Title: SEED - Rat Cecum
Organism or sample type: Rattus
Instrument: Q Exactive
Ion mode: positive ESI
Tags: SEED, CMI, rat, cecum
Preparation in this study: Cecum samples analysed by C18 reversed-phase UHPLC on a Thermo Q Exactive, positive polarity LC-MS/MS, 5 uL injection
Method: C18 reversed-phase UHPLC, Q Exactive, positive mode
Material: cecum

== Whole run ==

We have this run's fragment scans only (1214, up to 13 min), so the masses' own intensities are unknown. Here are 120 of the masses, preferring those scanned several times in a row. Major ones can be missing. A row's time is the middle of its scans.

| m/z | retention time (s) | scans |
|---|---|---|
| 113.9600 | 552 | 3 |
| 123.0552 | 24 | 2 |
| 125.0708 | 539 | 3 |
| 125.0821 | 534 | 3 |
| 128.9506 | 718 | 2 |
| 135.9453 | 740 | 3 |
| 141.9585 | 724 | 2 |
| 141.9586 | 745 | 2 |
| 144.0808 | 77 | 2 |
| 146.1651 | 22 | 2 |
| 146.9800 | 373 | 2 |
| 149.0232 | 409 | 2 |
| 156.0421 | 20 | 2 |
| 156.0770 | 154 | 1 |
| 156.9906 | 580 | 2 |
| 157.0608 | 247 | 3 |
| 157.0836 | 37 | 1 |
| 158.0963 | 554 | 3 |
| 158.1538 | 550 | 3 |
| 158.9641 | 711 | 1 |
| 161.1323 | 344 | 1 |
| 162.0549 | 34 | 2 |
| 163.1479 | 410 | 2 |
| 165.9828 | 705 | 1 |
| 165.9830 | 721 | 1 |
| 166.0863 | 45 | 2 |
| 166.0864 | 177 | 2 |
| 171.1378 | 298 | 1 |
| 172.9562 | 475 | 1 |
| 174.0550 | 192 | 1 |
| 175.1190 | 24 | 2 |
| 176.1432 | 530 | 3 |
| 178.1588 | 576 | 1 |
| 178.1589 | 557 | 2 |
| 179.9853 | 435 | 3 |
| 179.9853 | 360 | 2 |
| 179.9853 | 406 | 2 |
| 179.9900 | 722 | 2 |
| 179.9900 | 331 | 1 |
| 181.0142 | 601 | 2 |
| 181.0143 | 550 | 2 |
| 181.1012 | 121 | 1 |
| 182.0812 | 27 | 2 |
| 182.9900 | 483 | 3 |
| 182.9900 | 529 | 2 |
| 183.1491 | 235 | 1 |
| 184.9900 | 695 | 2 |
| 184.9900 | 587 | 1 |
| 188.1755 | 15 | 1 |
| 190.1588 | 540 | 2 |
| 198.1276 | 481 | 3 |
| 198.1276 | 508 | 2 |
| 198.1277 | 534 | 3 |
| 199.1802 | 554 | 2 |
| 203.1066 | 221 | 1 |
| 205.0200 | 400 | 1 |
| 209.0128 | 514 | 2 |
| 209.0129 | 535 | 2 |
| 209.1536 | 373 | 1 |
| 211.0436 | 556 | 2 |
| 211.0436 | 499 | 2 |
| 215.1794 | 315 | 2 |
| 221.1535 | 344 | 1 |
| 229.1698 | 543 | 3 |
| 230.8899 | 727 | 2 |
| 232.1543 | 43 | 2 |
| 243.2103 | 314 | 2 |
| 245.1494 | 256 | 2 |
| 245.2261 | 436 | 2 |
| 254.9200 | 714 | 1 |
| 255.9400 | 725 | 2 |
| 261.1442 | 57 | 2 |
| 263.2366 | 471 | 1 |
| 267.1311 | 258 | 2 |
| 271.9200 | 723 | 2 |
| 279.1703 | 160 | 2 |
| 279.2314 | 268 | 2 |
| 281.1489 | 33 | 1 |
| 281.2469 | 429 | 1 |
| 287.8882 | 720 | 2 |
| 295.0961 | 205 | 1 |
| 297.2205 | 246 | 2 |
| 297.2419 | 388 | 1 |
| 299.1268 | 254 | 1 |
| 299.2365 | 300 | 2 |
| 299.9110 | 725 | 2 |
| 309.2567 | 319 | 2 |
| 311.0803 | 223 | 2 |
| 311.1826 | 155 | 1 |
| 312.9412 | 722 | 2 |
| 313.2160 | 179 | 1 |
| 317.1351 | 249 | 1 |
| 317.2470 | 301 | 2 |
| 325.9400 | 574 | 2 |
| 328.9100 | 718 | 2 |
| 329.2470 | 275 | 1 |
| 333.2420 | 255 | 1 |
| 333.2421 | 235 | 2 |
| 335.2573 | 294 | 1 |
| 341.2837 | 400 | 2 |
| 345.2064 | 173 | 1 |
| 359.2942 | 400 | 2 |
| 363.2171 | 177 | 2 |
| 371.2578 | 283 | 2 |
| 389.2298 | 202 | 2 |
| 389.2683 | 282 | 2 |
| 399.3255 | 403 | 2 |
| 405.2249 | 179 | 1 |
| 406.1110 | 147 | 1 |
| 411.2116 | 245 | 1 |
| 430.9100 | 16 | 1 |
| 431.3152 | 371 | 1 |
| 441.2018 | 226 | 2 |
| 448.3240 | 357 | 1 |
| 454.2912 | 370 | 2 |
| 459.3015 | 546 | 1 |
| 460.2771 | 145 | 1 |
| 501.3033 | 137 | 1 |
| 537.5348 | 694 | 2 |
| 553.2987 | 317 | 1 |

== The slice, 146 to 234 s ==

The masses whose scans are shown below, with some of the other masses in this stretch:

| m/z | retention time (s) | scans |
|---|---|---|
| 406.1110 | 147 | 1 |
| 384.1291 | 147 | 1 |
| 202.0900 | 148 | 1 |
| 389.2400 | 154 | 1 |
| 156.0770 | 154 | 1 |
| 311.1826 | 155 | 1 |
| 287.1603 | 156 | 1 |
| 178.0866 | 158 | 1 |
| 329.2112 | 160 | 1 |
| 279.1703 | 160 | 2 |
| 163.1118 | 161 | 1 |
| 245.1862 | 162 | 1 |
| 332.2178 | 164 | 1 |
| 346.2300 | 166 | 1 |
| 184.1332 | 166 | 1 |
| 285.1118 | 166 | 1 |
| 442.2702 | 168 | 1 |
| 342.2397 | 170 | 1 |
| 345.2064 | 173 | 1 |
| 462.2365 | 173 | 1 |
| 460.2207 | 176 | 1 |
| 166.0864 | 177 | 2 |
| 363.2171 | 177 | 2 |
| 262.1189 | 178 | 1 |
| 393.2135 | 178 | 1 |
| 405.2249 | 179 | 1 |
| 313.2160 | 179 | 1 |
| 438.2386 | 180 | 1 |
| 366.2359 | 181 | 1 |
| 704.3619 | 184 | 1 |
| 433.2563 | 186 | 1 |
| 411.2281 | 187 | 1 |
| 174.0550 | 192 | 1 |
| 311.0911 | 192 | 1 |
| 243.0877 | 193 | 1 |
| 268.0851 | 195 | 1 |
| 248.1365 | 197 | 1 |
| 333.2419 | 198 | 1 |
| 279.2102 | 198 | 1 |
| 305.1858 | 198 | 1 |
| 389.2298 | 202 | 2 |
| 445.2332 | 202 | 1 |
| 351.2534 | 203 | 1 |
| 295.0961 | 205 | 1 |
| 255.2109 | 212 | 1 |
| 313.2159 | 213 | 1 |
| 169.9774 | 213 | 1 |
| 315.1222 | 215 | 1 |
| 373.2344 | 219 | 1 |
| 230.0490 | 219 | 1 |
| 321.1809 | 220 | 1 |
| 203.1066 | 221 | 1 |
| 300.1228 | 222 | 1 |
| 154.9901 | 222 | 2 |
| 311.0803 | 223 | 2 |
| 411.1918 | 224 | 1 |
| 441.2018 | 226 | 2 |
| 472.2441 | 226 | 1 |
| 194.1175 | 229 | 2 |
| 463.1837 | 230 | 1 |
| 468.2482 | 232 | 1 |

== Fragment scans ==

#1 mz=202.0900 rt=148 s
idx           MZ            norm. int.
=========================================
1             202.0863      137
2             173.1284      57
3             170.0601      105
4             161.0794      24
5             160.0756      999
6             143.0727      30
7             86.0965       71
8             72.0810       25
Fragments with one fitting formula: 86.0965 C5H12N+. No formula scored well. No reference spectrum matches.

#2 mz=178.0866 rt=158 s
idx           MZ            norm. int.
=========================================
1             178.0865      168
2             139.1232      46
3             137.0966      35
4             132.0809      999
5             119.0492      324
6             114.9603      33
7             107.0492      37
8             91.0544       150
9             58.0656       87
Ion C10H12NO2+, likely [M+H]+ of C10H11NO2; structure open. (p = 0.83).
Peak assignments:
- 58.0656 = C3H8N+ (loss of C7H4O2)
- 91.0544 = C7H7+ (loss of C3H5NO2)
- 119.0492 = C8H7O+ (loss of C2H5NO)
- 132.0809 = C9H10N+ (loss of CH2O2)
- 178.0865 = C10H12NO2+ (precursor)
Chance of each structure for C10H11NO2 [M+H]+:
- 1,2,3,4-Tetrahydroisoquinoline-3-carboxylic acid, O=C(O)C1Cc2ccccc2CN1, p=0.35
- [(3S)-1,2,3,4-tetrahydroisoquinolin-3-yl] formate, O=COC1Cc2ccccc2CN1, p=0.03
- not listed, p=0.62

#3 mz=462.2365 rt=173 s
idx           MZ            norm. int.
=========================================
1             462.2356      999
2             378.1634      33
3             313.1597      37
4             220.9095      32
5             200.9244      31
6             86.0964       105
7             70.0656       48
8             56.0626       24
Ion formula probably C22H37KN3O5+. This ion alone may not settle the call. (p = 0.54).
Peak assignments:
- 70.0656 = C4H8N+
- 86.0964 = C5H12N+
- 462.2356 = C22H37KN3O5+ (precursor)

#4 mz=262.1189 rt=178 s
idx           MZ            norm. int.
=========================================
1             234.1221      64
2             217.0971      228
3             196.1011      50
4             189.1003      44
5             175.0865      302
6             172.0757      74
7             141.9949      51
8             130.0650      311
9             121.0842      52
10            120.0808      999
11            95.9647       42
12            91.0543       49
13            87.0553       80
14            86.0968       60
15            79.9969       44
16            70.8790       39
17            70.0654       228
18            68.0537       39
Ion C13H16N3O3+, likely [M+H]+ of C13H15N3O3; structure open. (p = 0.80). Class: Carboxylic acids and derivatives.
Peak assignments:
- 70.0654 = C4H8N+ (loss of C9H8N2O3)
- 86.0968 = C5H12N+ (loss of C8H4N2O3)
- 87.0553 = C3H7N2O+ (loss of C10H9NO2)
- 91.0543 = C7H7+ (loss of C6H9N3O3)
- 120.0808 = C8H10N+ (loss of C5H6N2O3)
- 130.0650 = C9H8N+ (loss of C4H8N2O3)
- 172.0757 = C11H10NO+ (loss of C2H6N2O2)
- 175.0865 = C10H11N2O+ (loss of C3H5NO2)
- 217.0971 = C12H13N2O2+ (loss of CH3NO)
Chance of each structure:
- 2-[(2S,5S)-5-benzyl-3,6-dioxopiperazin-2-yl]acetamide, NC(=O)CC1NC(=O)C(Cc2ccccc2)NC1=O as [M+H]+ (in silico), p=0.15
- asparaginyl-phenylalanine, NC(=O)CC(N)C(=O)NC(Cc1ccccc1)C(=O)O as [M+H-H2O]+, p=0.08
- not listed, p=0.77

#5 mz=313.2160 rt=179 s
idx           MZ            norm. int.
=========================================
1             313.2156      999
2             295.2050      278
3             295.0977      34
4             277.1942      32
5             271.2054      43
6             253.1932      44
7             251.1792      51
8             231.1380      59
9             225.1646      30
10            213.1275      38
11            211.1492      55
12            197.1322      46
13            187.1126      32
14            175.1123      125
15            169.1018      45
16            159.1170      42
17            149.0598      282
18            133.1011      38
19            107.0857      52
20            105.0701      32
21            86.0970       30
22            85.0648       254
Formula only (level 4): ion C21H29O2+; adduct uncertain.
Peak assignments:
- 85.0648 = C5H9O+
- 105.0701 = C8H9+
- 107.0857 = C8H11+
- 133.1011 = C10H13+ (loss of C11H16O2)
- 149.0598 = C9H9O2+ (loss of C12H20)
- 159.1170 = C12H15+ (loss of C9H14O2)
- 169.1018 = C13H13+ (loss of C8H16O2)
- 175.1123 = C12H15O+ (loss of C9H14O)
- 187.1126 = C13H15O+ (loss of C8H14O)
- 197.1322 = C15H17+ (loss of C6H12O2)
- 213.1275 = C15H17O+ (loss of C6H12O)
- 225.1646 = C17H21+ (loss of C4H8O2)
- 231.1380 = C15H19O2+ (loss of C6H10)
- 251.1792 = C19H23+ (loss of C2H6O2)
- 271.2054 = C19H27O+ (loss of C2H2O)
- 277.1942 = C21H25+ (loss of 2 H2O)
- 295.2050 = C21H27O+ (loss of H2O)
- 313.2156 = C21H29O2+ (precursor)

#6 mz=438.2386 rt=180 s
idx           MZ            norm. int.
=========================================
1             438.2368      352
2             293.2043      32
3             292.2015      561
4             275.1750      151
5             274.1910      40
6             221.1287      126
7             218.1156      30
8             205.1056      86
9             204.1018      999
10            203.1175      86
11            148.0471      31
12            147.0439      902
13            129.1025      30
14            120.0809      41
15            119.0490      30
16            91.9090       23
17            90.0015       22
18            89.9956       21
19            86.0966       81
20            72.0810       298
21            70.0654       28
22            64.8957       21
Formula C25H31N3O4, ion [M+H]+. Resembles Dicoumaroyl Spermidine (O=C(C=Cc1ccc(O)cc1)NCCCCNCCCNC(=O)C=Cc1ccc(O)cc1) but not peak for peak; possibly an isomer. Belongs to Benzenoids > Benzene and substituted derivatives.
Peak assignments:
- 72.0810 = C4H10N+
- 119.0490 = C8H7O+
- 147.0439 = C9H7O2+
- 203.1175 = C12H15N2O+
- 204.1018 = C12H14NO2+
- 221.1287 = C12H17N2O2+
- 274.1910 = C16H24N3O+ (loss of C9H8O3)
- 275.1750 = C16H23N2O2+ (loss of C9H9NO2)
- 292.2015 = C16H26N3O2+ (loss of C9H6O2)
- 438.2368 = C25H32N3O4+ (precursor)

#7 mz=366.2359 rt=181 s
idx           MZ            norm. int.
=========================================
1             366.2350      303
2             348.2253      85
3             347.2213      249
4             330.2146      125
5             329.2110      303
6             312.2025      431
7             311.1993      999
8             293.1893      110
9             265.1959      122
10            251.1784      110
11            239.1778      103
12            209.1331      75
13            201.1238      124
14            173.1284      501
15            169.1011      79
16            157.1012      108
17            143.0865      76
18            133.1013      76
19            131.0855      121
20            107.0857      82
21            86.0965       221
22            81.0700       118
The ion is C17H33N3NaO4+. A better scan would help confirm this.

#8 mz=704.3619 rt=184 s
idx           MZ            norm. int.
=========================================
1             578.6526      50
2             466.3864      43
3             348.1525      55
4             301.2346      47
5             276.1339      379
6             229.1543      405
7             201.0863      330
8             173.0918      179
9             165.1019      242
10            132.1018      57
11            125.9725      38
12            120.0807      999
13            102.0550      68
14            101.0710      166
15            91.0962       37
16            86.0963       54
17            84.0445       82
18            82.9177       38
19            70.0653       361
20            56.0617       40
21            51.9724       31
Ion C33H50N7O10+, likely [M+H]+ of C33H49N7O10; structure open. (p = 0.96). Class: Polypeptides.
Peak assignments:
- 70.0653 = C4H8N+
- 84.0445 = C4H6NO+
- 86.0963 = C5H12N+
- 101.0710 = C4H9N2O+
- 102.0550 = C4H8NO2+
- 120.0807 = C8H10N+
- 132.1018 = C6H14NO2+
- 165.1019 = C9H13N2O+
- 173.0918 = C7H13N2O3+
- 201.0863 = C8H13N2O4+
- 229.1543 = C11H21N2O3+
- 276.1339 = C14H18N3O3+
- 301.2346 = C13H29N6O2+

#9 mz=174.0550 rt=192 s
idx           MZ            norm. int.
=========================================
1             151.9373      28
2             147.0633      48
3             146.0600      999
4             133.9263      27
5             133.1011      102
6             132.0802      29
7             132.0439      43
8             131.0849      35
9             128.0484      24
The ion is C10H8NO2+. A better scan would help confirm this. (p = 0.97).
Peak assignments:
- 132.0439 = C8H6NO+ (loss of C2H2O)
- 146.0600 = C9H8NO+ (loss of CO)
Chance of each structure:
- N-Phenylmaleimide, O=C1C=CC(=O)N1c1ccccc1 as [M+H]+, p=0.08
- (2-oxo-2,3-dihydro-1H-indol-3-yl)acetic acid, O=C(O)CC1C(O)=Nc2ccccc21 as [M+H-H2O]+, p=0.05
- not listed, p=0.87

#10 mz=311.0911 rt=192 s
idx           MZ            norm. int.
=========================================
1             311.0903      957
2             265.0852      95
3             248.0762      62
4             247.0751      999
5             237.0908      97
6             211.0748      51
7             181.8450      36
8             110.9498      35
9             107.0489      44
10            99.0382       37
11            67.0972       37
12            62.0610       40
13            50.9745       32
Ion C18H15O5+, likely [M+H]+ of C18H14O5; structure open. (p = 0.94).
Peak assignments:
- 107.0489 = C7H7O+
- 211.0748 = C14H11O2+ (loss of C4H4O3)
- 237.0908 = C16H13O2+ (loss of C2H2O3)
- 247.0751 = C17H11O2+ (loss of CH2O2 + H2O)
- 265.0852 = C17H13O3+ (loss of CH2O2)
- 311.0903 = C18H15O5+ (precursor)

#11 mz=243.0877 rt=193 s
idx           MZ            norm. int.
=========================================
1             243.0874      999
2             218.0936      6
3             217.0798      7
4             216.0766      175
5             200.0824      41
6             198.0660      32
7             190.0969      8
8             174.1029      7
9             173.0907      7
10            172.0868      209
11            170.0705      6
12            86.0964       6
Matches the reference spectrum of lumichrome. Formula C12H10N4O2, ion [M+H]+, structure Cc1cc2nc3[nH]c(=O)[nH]c(=O)c3nc2cc1C. Compound class: Organoheterocyclic compounds / Pteridines and derivatives.
Peak assignments:
- 172.0868 = C10H10N3+ (loss of C2HNO2)
- 198.0660 = C11H8N3O+ (loss of CH3NO)
- 200.0824 = C11H10N3O+ (loss of HNCO)
- 216.0766 = C11H10N3O2+ (loss of HCN)
- 243.0874 = C12H11N4O2+ (precursor)

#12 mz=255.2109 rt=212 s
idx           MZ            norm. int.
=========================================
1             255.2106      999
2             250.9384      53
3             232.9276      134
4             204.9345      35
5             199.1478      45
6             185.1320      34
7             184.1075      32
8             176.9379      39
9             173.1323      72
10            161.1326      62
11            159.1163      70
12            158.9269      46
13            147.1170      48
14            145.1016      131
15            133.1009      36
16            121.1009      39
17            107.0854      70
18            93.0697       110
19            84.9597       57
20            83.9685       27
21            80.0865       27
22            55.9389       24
The ion is C19H27+. (p = 1.00).
Peak assignments:
- 93.0697 = C7H9+ (loss of C12H18)
- 107.0854 = C8H11+ (loss of C11H16)
- 121.1009 = C9H13+ (loss of C10H14)
- 133.1009 = C10H13+ (loss of C9H14)
- 145.1016 = C11H13+ (loss of C8H14)
- 147.1170 = C11H15+ (loss of C8H12)
- 159.1163 = C12H15+ (loss of C7H12)
- 161.1326 = C12H17+ (loss of C7H10)
- 173.1323 = C13H17+ (loss of C6H10)
- 185.1320 = C14H17+ (loss of C5H10)
- 199.1478 = C15H19+ (loss of C4H8)
- 255.2106 = C19H27+ (precursor)
Chance of each structure for C19H30O2 [M+H-2H2O]+:
- CC12C=CCC1C1C(O)CC3CC(O)CCC3(C)C1CC2, p=0.07
- CC12C=CC3C(CCC4CC(O)CCC43C)C1CCC2O, p=0.05
- Cetadiol, CC12CCC3C(CC=C4CC(O)CCC43C)C1CC(O)C2, p=0.03
- not listed, p=0.85

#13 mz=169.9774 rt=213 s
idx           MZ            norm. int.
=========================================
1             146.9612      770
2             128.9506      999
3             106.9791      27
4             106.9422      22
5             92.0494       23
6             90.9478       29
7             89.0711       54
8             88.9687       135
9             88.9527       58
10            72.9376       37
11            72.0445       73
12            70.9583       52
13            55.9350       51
Likely inorganic or metal-containing ion. (p = 0.80)

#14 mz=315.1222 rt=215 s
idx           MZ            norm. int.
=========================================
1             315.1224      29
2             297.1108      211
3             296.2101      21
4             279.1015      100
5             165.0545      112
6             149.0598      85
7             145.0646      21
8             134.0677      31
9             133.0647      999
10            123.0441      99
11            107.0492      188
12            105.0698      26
Ion C18H19O5+, likely [M+H]+ of C18H18O5; structure open. (p = 0.99). Class: Furanoid lignans.
Peak assignments:
- 107.0492 = C7H7O+
- 123.0441 = C7H7O2+ (loss of C11H12O3)
- 133.0647 = C9H9O+ (loss of C9H10O4)
- 149.0598 = C9H9O2+ (loss of C9H10O3)
- 165.0545 = C9H9O3+ (loss of C9H10O2)
- 279.1015 = C18H15O3+ (loss of 2 H2O)
- 297.1108 = C18H17O4+ (loss of H2O)
- 315.1224 = C18H19O5+ (precursor)
Chance of each structure for C18H18O5 [M+H]+:
- 5-Hydroxyenterolactone, O=C1OCC(Cc2cccc(O)c2)C1Cc1cc(O)cc(O)c1, p=0.26
- 4'-Hydroxyenterolactone, O=C1OCC(Cc2ccc(O)c(O)c2)C1Cc1cccc(O)c1, p=0.10
- 4-Hydroxyenterolactone, O=C1OCC(Cc2cccc(O)c2)C1Cc1ccc(O)c(O)c1, p=0.08
- 6'-Hydroxyenterolactone, O=C1OCC(Cc2cc(O)ccc2O)C1Cc1cccc(O)c1, p=0.04
- 6-Hydroxyenterolactone, O=C1OCC(Cc2cccc(O)c2)C1Cc1cc(O)ccc1O, p=0.04
- not listed, p=0.48

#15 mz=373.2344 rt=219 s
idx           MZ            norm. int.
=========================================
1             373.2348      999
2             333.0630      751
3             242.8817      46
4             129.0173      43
Ion formula probably C21H34NaO4+.

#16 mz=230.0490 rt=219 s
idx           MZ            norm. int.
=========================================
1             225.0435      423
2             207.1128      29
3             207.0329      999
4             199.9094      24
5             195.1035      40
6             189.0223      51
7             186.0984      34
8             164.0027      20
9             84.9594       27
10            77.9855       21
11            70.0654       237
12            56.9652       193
Likely siloxane background ion. (p = 0.95)

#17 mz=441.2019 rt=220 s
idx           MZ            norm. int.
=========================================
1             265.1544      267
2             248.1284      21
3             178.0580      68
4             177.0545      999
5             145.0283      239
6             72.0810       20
Putatively Diferuloyl putrescine (C24H28N2O6, [M+H]+): C(=CC(=O)NCCCCNC(=O)C=Cc1ccc(O)c(OC)c1)c1ccc(O)c(OC)c1.
Peak assignments:
- 145.0283 = C9H5O2+
- 177.0545 = C10H9O3+ feruloyl acylium
- 248.1284 = C14H18NO3+ (*CCCCNC(=O)C=Cc1ccc(O)c(OC)c1)
- 265.1544 = C14H21N2O3+ (*NCCCCNC(=O)C=Cc1ccc(O)c(OC)c1)

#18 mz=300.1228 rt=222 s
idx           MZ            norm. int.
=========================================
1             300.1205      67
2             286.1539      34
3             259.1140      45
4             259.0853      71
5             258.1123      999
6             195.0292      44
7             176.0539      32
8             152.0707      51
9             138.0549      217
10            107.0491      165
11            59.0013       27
Ion C17H18NO4+, likely [M+H]+ of C17H17NO4; structure open. (p = 0.88).
Peak assignments:
- 107.0491 = C7H7O+ (loss of C10H11NO3)
- 138.0549 = C7H8NO2+ (loss of C10H10O2)
- 152.0707 = C8H10NO2+ (loss of C9H8O2)
- 258.1123 = C15H16NO3+ (loss of C2H2O)
- 300.1205 = C17H18NO4+ (precursor)
Chance of each structure for C17H17NO4 [M+H]+:
- CC(=O)N1CC(c2ccc(O)cc2)Cc2c(O)cc(O)cc21 (in silico), p=0.06
- CC(=O)Nc1cc2c(cc1O)OCC(c1ccc(O)cc1)C2 (in silico), p=0.05
- not listed, p=0.89

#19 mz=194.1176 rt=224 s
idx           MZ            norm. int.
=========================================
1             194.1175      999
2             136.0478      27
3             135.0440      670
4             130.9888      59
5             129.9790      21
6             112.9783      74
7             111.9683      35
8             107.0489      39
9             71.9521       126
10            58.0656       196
Ion C11H16NO2+, likely [M]+ of C11H16NO2; structure open. (p = 0.81).
Peak assignments:
- 58.0656 = C3H8N+ (loss of C8H8O2)
- 107.0489 = C7H7O+ (loss of C4H9NO)
- 135.0440 = C8H7O2+ (loss of C3H9N)
- 194.1175 = C11H16NO2+ (precursor)
Chance of each structure for C11H16NO2 [M]+:
- (4-carboxyphenyl)methyl-trimethylazanium, C[N+](C)(C)Cc1ccc(C(=O)O)cc1, p=0.48
- (3-carboxyphenyl)methyl-trimethylazanium, C[N+](C)(C)Cc1cccc(C(=O)O)c1, p=0.03
- not listed, p=0.49

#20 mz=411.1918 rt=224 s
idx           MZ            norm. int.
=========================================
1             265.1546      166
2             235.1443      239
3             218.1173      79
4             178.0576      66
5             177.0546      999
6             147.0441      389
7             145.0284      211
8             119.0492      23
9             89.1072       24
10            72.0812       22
[M+H]+ of C23H26N2O5, probably COc1cc(C=CC(=O)NCCCCNC(=O)C=Cc2ccc(O)cc2)ccc1O. (p = 0.73).
Peak assignments:
- 145.0284 = C9H5O2+
- 147.0441 = C9H7O2+ coumaroyl acylium
- 177.0546 = C10H9O3+ feruloyl acylium
- 218.1173 = C13H16NO2+ (*CCCCNC(=O)C=Cc1ccc(O)cc1)
- 235.1443 = C13H19N2O2+ (*NCCCCNC(=O)C=Cc1ccc(O)cc1)
- 265.1546 = C14H21N2O3+ (loss of C9H6O2)
Chance of each structure for C23H26N2O5 [M+H]+:
- COc1cc(C=CC(=O)NCCCCNC(=O)C=Cc2ccc(O)cc2)ccc1O, p=0.73
- Coumaroyl feruloylputrescine, COc1cc(C=CC(=O)N(CCCCN)C(=O)C=Cc2ccc(O)cc2)ccc1O, p=0.04
- not listed, p=0.23

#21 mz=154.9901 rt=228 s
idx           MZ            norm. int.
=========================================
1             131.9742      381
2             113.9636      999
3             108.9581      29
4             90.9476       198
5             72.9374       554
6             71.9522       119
Likely inorganic or metal-containing ion. (p = 0.80)

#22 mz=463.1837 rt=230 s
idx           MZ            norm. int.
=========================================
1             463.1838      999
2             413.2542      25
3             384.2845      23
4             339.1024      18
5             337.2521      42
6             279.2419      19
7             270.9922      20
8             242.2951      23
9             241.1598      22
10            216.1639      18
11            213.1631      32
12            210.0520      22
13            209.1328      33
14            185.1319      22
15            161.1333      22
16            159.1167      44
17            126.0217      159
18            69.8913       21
Comes out with scan 17, and together they fit one molecule, C24H28N2O6, as [M+H]+ there and [M+Na]+ here. [M+Na]+ of C24H28N2O6; best candidate, uncertain: Diferuloyl putrescine, COc1cc(C=CC(=O)NCCCCNC(=O)C=Cc2ccc(O)c(OC)c2)ccc1O. (p = 0.52). Class: Cinnamic acids and derivatives. This ion alone may not settle the call.
Peak assignments:
- 159.1167 = C12H15+
- 161.1333 = C12H17+
- 185.1319 = C14H17+
- 209.1328 = C16H17+
- 210.0520 = C11H9NNaO2+
- 213.1631 = C16H21+
- 339.1024 = C23H15O3+
- 463.1838 = C24H28N2NaO6+ (precursor)

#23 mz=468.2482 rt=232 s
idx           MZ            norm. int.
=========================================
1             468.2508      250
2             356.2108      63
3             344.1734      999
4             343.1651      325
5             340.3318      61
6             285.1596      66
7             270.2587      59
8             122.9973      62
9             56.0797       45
Tentative formulas, best first: C26H34N3O5+, score 0.24. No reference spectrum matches.

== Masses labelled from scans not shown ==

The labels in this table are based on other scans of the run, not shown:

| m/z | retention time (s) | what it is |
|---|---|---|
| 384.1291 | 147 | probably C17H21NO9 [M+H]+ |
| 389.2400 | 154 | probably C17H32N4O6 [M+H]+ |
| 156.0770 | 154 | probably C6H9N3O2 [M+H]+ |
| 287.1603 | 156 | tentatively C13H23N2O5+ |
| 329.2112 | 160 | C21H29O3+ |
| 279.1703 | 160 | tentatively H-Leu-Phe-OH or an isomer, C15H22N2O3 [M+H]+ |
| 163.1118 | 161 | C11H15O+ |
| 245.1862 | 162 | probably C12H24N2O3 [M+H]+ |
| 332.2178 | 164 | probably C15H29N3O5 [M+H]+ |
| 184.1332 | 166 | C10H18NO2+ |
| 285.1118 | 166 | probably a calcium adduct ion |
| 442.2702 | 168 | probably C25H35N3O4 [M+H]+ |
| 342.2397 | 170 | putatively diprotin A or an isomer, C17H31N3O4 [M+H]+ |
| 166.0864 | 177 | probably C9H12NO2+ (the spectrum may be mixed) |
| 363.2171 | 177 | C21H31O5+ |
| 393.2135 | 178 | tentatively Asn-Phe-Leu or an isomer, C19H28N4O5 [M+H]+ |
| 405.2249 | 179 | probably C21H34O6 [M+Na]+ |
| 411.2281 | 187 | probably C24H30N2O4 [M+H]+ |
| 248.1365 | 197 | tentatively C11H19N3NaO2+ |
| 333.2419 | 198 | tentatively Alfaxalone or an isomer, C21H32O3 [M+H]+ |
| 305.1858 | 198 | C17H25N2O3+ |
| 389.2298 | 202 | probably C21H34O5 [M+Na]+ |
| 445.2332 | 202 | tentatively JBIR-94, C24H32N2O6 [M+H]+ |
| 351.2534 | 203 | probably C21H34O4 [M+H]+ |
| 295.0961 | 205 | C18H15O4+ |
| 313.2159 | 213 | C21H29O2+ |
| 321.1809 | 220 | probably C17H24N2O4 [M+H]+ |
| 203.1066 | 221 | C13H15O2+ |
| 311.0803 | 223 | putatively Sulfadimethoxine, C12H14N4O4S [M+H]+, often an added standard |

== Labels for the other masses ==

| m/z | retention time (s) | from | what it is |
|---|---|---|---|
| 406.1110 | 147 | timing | probably [M+Na]+ of the molecule that gives 384.1291 (C17H21NO9) |
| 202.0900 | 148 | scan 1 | unassigned |
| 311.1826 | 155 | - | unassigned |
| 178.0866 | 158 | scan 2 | probably C10H11NO2 [M+H]+ |
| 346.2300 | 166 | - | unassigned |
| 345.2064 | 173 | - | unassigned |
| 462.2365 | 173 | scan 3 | tentatively C22H37KN3O5+ |
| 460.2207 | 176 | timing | probably [M+Na]+ of the molecule that gives 438.2386 (tentatively Dicoumaroyl Spermidine or an isomer) |
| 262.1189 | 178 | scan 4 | probably C13H15N3O3 [M+H]+ |
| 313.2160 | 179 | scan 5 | C21H29O2+ |
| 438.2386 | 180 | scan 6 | tentatively Dicoumaroyl Spermidine or an isomer, C25H31N3O4 [M+H]+ |
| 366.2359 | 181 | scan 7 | probably C17H33N3NaO4+ |
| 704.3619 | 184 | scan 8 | probably C33H49N7O10 [M+H]+ |
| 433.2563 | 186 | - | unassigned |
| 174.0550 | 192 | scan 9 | probably C10H8NO2+ |
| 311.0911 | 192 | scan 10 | probably C18H14O5 [M+H]+ |
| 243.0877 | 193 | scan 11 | putatively lumichrome, C12H10N4O2 [M+H]+ |
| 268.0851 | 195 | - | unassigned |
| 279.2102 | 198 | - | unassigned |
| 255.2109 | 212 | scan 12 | C19H27+ |
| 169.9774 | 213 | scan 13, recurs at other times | probably an inorganic or metal-containing ion (perhaps background, or a peak's tail) |
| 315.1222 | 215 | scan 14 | probably C18H18O5 [M+H]+ |
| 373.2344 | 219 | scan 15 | tentatively C21H34NaO4+ |
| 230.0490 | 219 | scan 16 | probably a siloxane background ion |
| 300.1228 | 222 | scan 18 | probably C17H17NO4 [M+H]+ |
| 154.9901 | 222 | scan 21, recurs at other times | probably an inorganic or metal-containing ion (perhaps background, or a peak's tail) |
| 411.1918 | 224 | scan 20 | likely COc1cc(C=CC(=O)NCCCCNC(=O)C=Cc2ccc(O)cc2)ccc1O, C23H26N2O5 [M+H]+ |
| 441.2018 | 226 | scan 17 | putatively Diferuloyl putrescine, C24H28N2O6 [M+H]+ |
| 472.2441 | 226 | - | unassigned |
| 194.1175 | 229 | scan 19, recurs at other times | probably C11H16NO2 [M]+ (perhaps background, or a peak's tail) |
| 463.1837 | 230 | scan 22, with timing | probably [M+Na]+ of the molecule that gives 441.2018 (putatively Diferuloyl putrescine) |
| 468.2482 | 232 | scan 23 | unassigned |

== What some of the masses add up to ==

- At 147 s, 2 masses probably come from one molecule, C17H21NO9: 384.1291 [M+H]+ and 406.1110 [M+Na]+.
- At 180 s, 2 masses probably come from one molecule, tentatively Dicoumaroyl Spermidine or an isomer (C25H31N3O4): 438.2386 [M+H]+ and 460.2207 [M+Na]+.
- At 226 s, 2 masses probably come from one molecule, putatively Diferuloyl putrescine (C24H28N2O6): 441.2018 [M+H]+ and 463.1837 [M+Na]+.